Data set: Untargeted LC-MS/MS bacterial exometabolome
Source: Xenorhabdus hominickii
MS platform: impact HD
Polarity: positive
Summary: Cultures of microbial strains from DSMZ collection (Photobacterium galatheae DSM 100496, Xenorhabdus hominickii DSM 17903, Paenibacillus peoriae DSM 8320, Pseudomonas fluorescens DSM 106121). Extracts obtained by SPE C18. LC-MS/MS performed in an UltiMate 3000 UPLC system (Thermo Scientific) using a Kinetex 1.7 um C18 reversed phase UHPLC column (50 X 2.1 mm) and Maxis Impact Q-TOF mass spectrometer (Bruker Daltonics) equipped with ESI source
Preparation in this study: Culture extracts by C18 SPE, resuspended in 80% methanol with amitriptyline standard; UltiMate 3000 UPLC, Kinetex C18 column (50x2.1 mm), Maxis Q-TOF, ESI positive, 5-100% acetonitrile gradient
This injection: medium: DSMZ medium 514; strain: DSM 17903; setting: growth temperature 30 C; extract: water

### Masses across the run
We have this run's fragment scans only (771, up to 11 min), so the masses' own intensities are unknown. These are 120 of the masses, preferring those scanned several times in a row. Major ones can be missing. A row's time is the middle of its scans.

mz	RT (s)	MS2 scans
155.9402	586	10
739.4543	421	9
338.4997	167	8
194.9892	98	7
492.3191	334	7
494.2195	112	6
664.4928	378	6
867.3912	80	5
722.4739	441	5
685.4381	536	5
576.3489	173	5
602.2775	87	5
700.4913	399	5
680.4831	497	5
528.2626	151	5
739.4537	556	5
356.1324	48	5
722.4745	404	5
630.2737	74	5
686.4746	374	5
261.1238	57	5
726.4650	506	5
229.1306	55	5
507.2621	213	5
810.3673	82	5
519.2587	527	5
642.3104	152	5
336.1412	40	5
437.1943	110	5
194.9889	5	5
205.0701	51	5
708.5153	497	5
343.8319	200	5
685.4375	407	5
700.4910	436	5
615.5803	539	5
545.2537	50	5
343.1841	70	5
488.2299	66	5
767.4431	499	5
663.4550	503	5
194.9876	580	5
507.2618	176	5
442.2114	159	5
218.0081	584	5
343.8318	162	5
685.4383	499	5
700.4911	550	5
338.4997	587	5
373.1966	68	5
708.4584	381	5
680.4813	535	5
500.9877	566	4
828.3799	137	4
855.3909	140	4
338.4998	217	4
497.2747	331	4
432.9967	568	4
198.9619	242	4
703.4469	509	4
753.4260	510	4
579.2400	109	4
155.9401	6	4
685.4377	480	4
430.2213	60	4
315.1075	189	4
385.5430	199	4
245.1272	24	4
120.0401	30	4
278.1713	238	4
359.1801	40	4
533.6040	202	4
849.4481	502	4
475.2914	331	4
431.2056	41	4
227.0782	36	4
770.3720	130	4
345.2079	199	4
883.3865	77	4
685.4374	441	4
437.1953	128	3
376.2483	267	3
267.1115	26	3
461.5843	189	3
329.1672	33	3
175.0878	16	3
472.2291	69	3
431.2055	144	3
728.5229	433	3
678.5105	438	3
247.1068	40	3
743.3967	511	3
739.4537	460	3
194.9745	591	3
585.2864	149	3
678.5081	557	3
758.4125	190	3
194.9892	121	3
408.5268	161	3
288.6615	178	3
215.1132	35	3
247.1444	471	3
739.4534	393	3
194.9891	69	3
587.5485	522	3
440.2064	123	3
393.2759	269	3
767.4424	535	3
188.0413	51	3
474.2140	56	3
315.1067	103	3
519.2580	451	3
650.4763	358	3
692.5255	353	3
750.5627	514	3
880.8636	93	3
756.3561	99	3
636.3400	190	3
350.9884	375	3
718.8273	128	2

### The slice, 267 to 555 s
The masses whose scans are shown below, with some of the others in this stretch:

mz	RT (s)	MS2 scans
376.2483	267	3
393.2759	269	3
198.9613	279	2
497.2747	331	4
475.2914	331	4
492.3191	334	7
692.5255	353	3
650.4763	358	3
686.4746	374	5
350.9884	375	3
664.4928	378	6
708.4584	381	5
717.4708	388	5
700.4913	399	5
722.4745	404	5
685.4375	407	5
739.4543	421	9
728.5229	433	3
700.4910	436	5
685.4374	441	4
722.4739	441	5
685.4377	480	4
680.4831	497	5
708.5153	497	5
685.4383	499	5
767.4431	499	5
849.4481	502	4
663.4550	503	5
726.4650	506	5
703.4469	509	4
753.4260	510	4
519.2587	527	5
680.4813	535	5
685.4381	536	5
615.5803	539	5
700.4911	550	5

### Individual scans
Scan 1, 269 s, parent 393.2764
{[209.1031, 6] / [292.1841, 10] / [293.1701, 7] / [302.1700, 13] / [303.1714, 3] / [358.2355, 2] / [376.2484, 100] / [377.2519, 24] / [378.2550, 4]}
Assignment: Precursor loses NH3 to 376.2484. Formula candidates: C22H37N2O4+, score 0.71.

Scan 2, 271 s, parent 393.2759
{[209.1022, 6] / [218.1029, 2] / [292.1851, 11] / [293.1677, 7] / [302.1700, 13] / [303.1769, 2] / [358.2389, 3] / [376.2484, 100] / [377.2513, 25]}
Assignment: Best formula C20H38N2O4 as [M+Na]+; not identified further.
Peak formulas, by exact mass:
- 376.2484: C20H35NNaO4+ loss of NH3

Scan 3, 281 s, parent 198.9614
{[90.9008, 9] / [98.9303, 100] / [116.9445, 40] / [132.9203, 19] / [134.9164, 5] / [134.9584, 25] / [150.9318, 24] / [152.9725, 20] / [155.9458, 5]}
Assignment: Likely inorganic or metal-containing ion. Confidence 0.80.

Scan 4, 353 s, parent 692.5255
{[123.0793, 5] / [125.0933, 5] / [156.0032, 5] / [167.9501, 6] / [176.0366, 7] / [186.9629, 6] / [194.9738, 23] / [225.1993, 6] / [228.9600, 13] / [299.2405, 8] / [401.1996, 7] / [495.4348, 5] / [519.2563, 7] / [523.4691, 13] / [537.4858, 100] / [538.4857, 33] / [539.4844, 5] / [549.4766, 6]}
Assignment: Likely formula C37H74NO8P ([M+H]+, ion C37H75NO8P+). Confidence 0.88.
Ranked candidates for C37H74NO8P [M+H]+:
- CCCCCCCCCCCCCCCC(=O)OCC(COP(=O)(O)OCCNC)OC(=O)CCCCCCCCCCCCCC 9%
- CCCCCCCCCCCCCCCC(=O)OC(COC(=O)CCCCCCCCCCCCCC)COP(=O)(O)OCCNC 6%
- none of these 85%
Peak formulas, by exact mass:
- 538.4857: C33H64NO4+
- 537.4858: C34H65O4+
- 523.4691: C33H63O4+
- 186.9629: C2H4O8P+
- 123.0793: C8H11O+

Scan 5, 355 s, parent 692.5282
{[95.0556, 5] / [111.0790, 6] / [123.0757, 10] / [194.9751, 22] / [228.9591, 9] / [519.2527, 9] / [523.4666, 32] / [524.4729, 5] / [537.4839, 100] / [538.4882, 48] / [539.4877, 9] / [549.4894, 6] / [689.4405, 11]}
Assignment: Ion formula C37H75NO8P+; adduct and structure open. Confidence 0.95.
Peak formulas, by exact mass:
- 549.4894: C35H65O4+

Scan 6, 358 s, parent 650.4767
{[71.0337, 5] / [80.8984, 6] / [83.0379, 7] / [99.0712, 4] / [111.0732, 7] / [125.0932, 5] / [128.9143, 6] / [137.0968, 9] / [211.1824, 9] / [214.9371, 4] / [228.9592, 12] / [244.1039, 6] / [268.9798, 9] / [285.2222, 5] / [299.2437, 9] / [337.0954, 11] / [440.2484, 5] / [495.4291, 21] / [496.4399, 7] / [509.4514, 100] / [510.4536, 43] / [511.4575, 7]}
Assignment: phosphatidylethanolamine; PE 29:0; C34H68NO8P; [M+H]+.
Peak formulas, by exact mass:
- 285.2222: C20H29O+
- 137.0968: C9H13O+

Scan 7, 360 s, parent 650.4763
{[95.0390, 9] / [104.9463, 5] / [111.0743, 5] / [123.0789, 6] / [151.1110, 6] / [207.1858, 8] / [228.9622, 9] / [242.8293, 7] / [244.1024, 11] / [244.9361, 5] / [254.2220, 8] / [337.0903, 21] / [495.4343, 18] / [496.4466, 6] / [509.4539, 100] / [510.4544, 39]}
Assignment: PE 29:0, C34H68NO8P, [M+H]+; phosphatidylethanolamine by its class-specific fragments. Sum composition; the individual chains are not resolved.
Peak formulas, by exact mass:
- 509.4539: C32H61O4+
- 151.1110: C10H15O+

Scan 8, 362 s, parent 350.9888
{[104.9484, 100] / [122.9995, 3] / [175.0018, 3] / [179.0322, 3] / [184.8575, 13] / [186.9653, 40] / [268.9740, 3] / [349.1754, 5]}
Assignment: Likely inorganic or metal-containing ion. Confidence 0.80.

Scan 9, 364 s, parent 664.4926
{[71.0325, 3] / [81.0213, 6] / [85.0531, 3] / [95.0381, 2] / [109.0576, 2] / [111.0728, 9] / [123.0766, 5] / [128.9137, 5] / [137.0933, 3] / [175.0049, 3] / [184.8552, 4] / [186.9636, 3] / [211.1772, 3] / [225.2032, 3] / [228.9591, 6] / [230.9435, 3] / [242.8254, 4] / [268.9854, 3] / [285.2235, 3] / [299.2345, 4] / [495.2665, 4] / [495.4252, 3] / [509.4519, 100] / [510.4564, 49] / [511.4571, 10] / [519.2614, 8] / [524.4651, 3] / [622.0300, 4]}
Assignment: Ion formula probably C35H71NO8P+. Confidence 0.85.
Peak formulas, by exact mass:
- 299.2345: C21H31O+

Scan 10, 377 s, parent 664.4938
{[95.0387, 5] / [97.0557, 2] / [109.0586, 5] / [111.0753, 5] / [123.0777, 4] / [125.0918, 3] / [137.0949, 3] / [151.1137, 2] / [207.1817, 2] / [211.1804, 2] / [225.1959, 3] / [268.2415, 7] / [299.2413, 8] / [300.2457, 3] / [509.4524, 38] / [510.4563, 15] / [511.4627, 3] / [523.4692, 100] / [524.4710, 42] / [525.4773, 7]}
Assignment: Lipid: PE 30:0 (C35H70NO8P, [M+H]+).
Peak formulas, by exact mass:
- 523.4692: C33H63O4+

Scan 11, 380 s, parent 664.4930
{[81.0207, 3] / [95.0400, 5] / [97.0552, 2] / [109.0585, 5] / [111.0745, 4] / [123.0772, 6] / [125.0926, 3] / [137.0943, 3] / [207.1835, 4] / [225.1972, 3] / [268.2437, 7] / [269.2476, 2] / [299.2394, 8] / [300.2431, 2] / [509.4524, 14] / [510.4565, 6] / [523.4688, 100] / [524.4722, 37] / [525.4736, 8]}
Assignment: [M+H]+ of PE 30:0, C35H70NO8P (rule-based lipid annotation). Sum composition; the individual chains are not resolved.
Peak formulas, by exact mass:
- 523.4688: C33H63O4+
- 299.2394: C21H31O+

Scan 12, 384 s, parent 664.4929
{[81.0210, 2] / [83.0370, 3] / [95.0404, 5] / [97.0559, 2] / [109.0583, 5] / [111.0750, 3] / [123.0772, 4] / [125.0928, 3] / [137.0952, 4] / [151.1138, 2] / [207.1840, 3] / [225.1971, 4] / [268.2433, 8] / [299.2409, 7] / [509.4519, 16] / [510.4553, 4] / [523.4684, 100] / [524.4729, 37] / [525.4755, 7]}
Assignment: PE 30:0, C35H70NO8P, [M+H]+; phosphatidylethanolamine by its class-specific fragments. Sum composition; the individual chains are not resolved.
Peak formulas, by exact mass:
- 523.4684: C33H63O4+

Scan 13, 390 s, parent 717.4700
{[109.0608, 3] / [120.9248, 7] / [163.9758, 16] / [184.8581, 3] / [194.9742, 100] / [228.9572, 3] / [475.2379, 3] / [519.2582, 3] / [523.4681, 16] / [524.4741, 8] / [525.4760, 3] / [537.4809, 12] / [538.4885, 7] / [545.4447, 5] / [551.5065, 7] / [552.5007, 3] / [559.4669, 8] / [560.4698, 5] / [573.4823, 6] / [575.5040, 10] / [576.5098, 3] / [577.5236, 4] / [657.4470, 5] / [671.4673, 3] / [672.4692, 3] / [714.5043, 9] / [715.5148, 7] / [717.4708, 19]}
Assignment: Ion formula probably C36H71NaO10P+.

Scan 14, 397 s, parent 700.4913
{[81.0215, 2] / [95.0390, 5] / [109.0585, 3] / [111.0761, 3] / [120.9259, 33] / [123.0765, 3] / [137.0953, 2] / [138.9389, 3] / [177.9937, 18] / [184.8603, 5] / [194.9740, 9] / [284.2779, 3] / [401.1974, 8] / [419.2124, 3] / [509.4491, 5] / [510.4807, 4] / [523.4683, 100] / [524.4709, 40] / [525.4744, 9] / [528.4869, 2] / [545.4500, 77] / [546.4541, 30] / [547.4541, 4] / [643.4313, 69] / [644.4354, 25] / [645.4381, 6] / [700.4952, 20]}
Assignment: Likely formula C36H72NO8P ([M+Na]+, ion C36H72NNaO8P+). Confidence 0.90.
Peak formulas, by exact mass:
- 700.4952: C36H72NNaO8P+ precursor
- 643.4313: C33H65NaO8P+ loss of C3H7N

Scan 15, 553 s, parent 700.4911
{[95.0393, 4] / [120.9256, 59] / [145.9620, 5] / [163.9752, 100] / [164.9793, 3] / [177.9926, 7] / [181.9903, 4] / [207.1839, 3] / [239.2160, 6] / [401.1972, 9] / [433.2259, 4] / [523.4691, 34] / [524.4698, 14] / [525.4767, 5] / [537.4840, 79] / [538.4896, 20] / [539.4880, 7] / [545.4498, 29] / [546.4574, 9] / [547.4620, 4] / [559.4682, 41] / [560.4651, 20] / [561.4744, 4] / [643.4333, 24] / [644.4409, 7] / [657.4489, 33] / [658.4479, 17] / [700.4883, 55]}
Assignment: Likely formula C36H72NO8P ([M+Na]+, ion C36H72NNaO8P+). Confidence 0.81. Class: Glycerophospholipids.
Ranked candidates for C36H72NO8P [M+Na]+:
- CCCCCCCCCCCCCCC(=O)OCC(COP(=O)(O)OCCNC)OC(=O)CCCCCCCCCCCCCC 15%
- CCCCCCCCCCCCCCCC(=O)OCC(COP(=O)(O)OCCNC)OC(=O)CCCCCCCCCCCCC 11%
- CCCCCCCCCCCCCCCC(=O)OC(COC(=O)CCCCCCCCCCCCC)COP(=O)(O)OCCNC 7%
- none of these 67%
Peak formulas, by exact mass:
- 700.4883: C36H72NNaO8P+ precursor
- 657.4489: C34H67NaO8P+ loss of C2H5N
- 643.4333: C33H65NaO8P+ loss of C3H7N
- 559.4682: C34H64NaO4+
- 163.9752: C3H3NO5P+
- 145.9620: CH2NNaO4P+

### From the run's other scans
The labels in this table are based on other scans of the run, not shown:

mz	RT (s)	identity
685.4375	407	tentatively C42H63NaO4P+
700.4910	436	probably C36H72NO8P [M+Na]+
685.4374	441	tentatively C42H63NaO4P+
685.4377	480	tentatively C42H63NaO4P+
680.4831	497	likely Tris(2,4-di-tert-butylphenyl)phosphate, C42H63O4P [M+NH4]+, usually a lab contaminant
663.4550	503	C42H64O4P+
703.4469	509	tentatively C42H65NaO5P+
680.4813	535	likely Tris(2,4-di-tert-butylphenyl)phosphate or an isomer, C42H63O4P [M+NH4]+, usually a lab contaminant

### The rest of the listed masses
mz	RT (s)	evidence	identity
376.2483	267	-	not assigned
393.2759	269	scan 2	probably C20H38N2O4 [M+Na]+
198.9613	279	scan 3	probably an inorganic or metal-containing ion
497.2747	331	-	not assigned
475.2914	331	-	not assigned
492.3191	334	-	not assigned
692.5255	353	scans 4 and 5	probably C37H74NO8P [M+H]+
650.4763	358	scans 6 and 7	PE 29:0, C34H68NO8P [M+H]+
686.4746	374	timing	probably [M+Na]+ of the molecule that gives 664.4928 (PE 30:0)
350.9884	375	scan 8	probably an inorganic or metal-containing ion
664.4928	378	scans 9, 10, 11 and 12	PE 30:0, C35H70NO8P [M+H]+
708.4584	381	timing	probably [M+2Na-H]+ of the molecule that gives 664.4928 (PE 30:0)
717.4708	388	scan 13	tentatively C36H71NaO10P+
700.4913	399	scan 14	probably C36H72NO8P [M+Na]+
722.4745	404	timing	probably [M+2Na-H]+ of the molecule that gives 700.4913 (C36H72NO8P)
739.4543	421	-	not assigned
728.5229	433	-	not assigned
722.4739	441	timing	probably [M+2Na-H]+ of the molecule that gives 700.4910 (C36H72NO8P)
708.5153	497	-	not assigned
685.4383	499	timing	probably [M+Na]+ of the molecule that gives 680.4831 (likely Tris(2,4-di-tert-butylphenyl)phosphate), usually a lab contaminant
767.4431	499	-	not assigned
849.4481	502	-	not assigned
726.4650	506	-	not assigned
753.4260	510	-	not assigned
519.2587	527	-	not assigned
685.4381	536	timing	probably [M+Na]+ of the molecule that gives 680.4813 (likely Tris(2,4-di-tert-butylphenyl)phosphate or an isomer), usually a lab contaminant
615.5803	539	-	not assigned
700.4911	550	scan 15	probably C36H72NO8P [M+Na]+

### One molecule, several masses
- At 378 s, 3 masses probably come from one molecule, PE 30:0 (C35H70NO8P): 664.4928 [M+H]+, 686.4746 [M+Na]+ and 708.4584 [M+2Na-H]+.
- At 399 s, 2 masses probably come from one molecule, C36H72NO8P: 700.4913 [M+Na]+ and 722.4745 [M+2Na-H]+.
- At 436 s, 2 masses probably come from one molecule, C36H72NO8P: 700.4910 [M+Na]+ and 722.4739 [M+2Na-H]+.
- At 497 s, 2 masses probably come from one molecule, likely Tris(2,4-di-tert-butylphenyl)phosphate (C42H63O4P), usually a lab contaminant: 680.4831 [M+NH4]+ and 685.4383 [M+Na]+.
- At 535 s, 2 masses probably come from one molecule, likely Tris(2,4-di-tert-butylphenyl)phosphate or an isomer (C42H63O4P), usually a lab contaminant: 680.4813 [M+NH4]+ and 685.4381 [M+Na]+.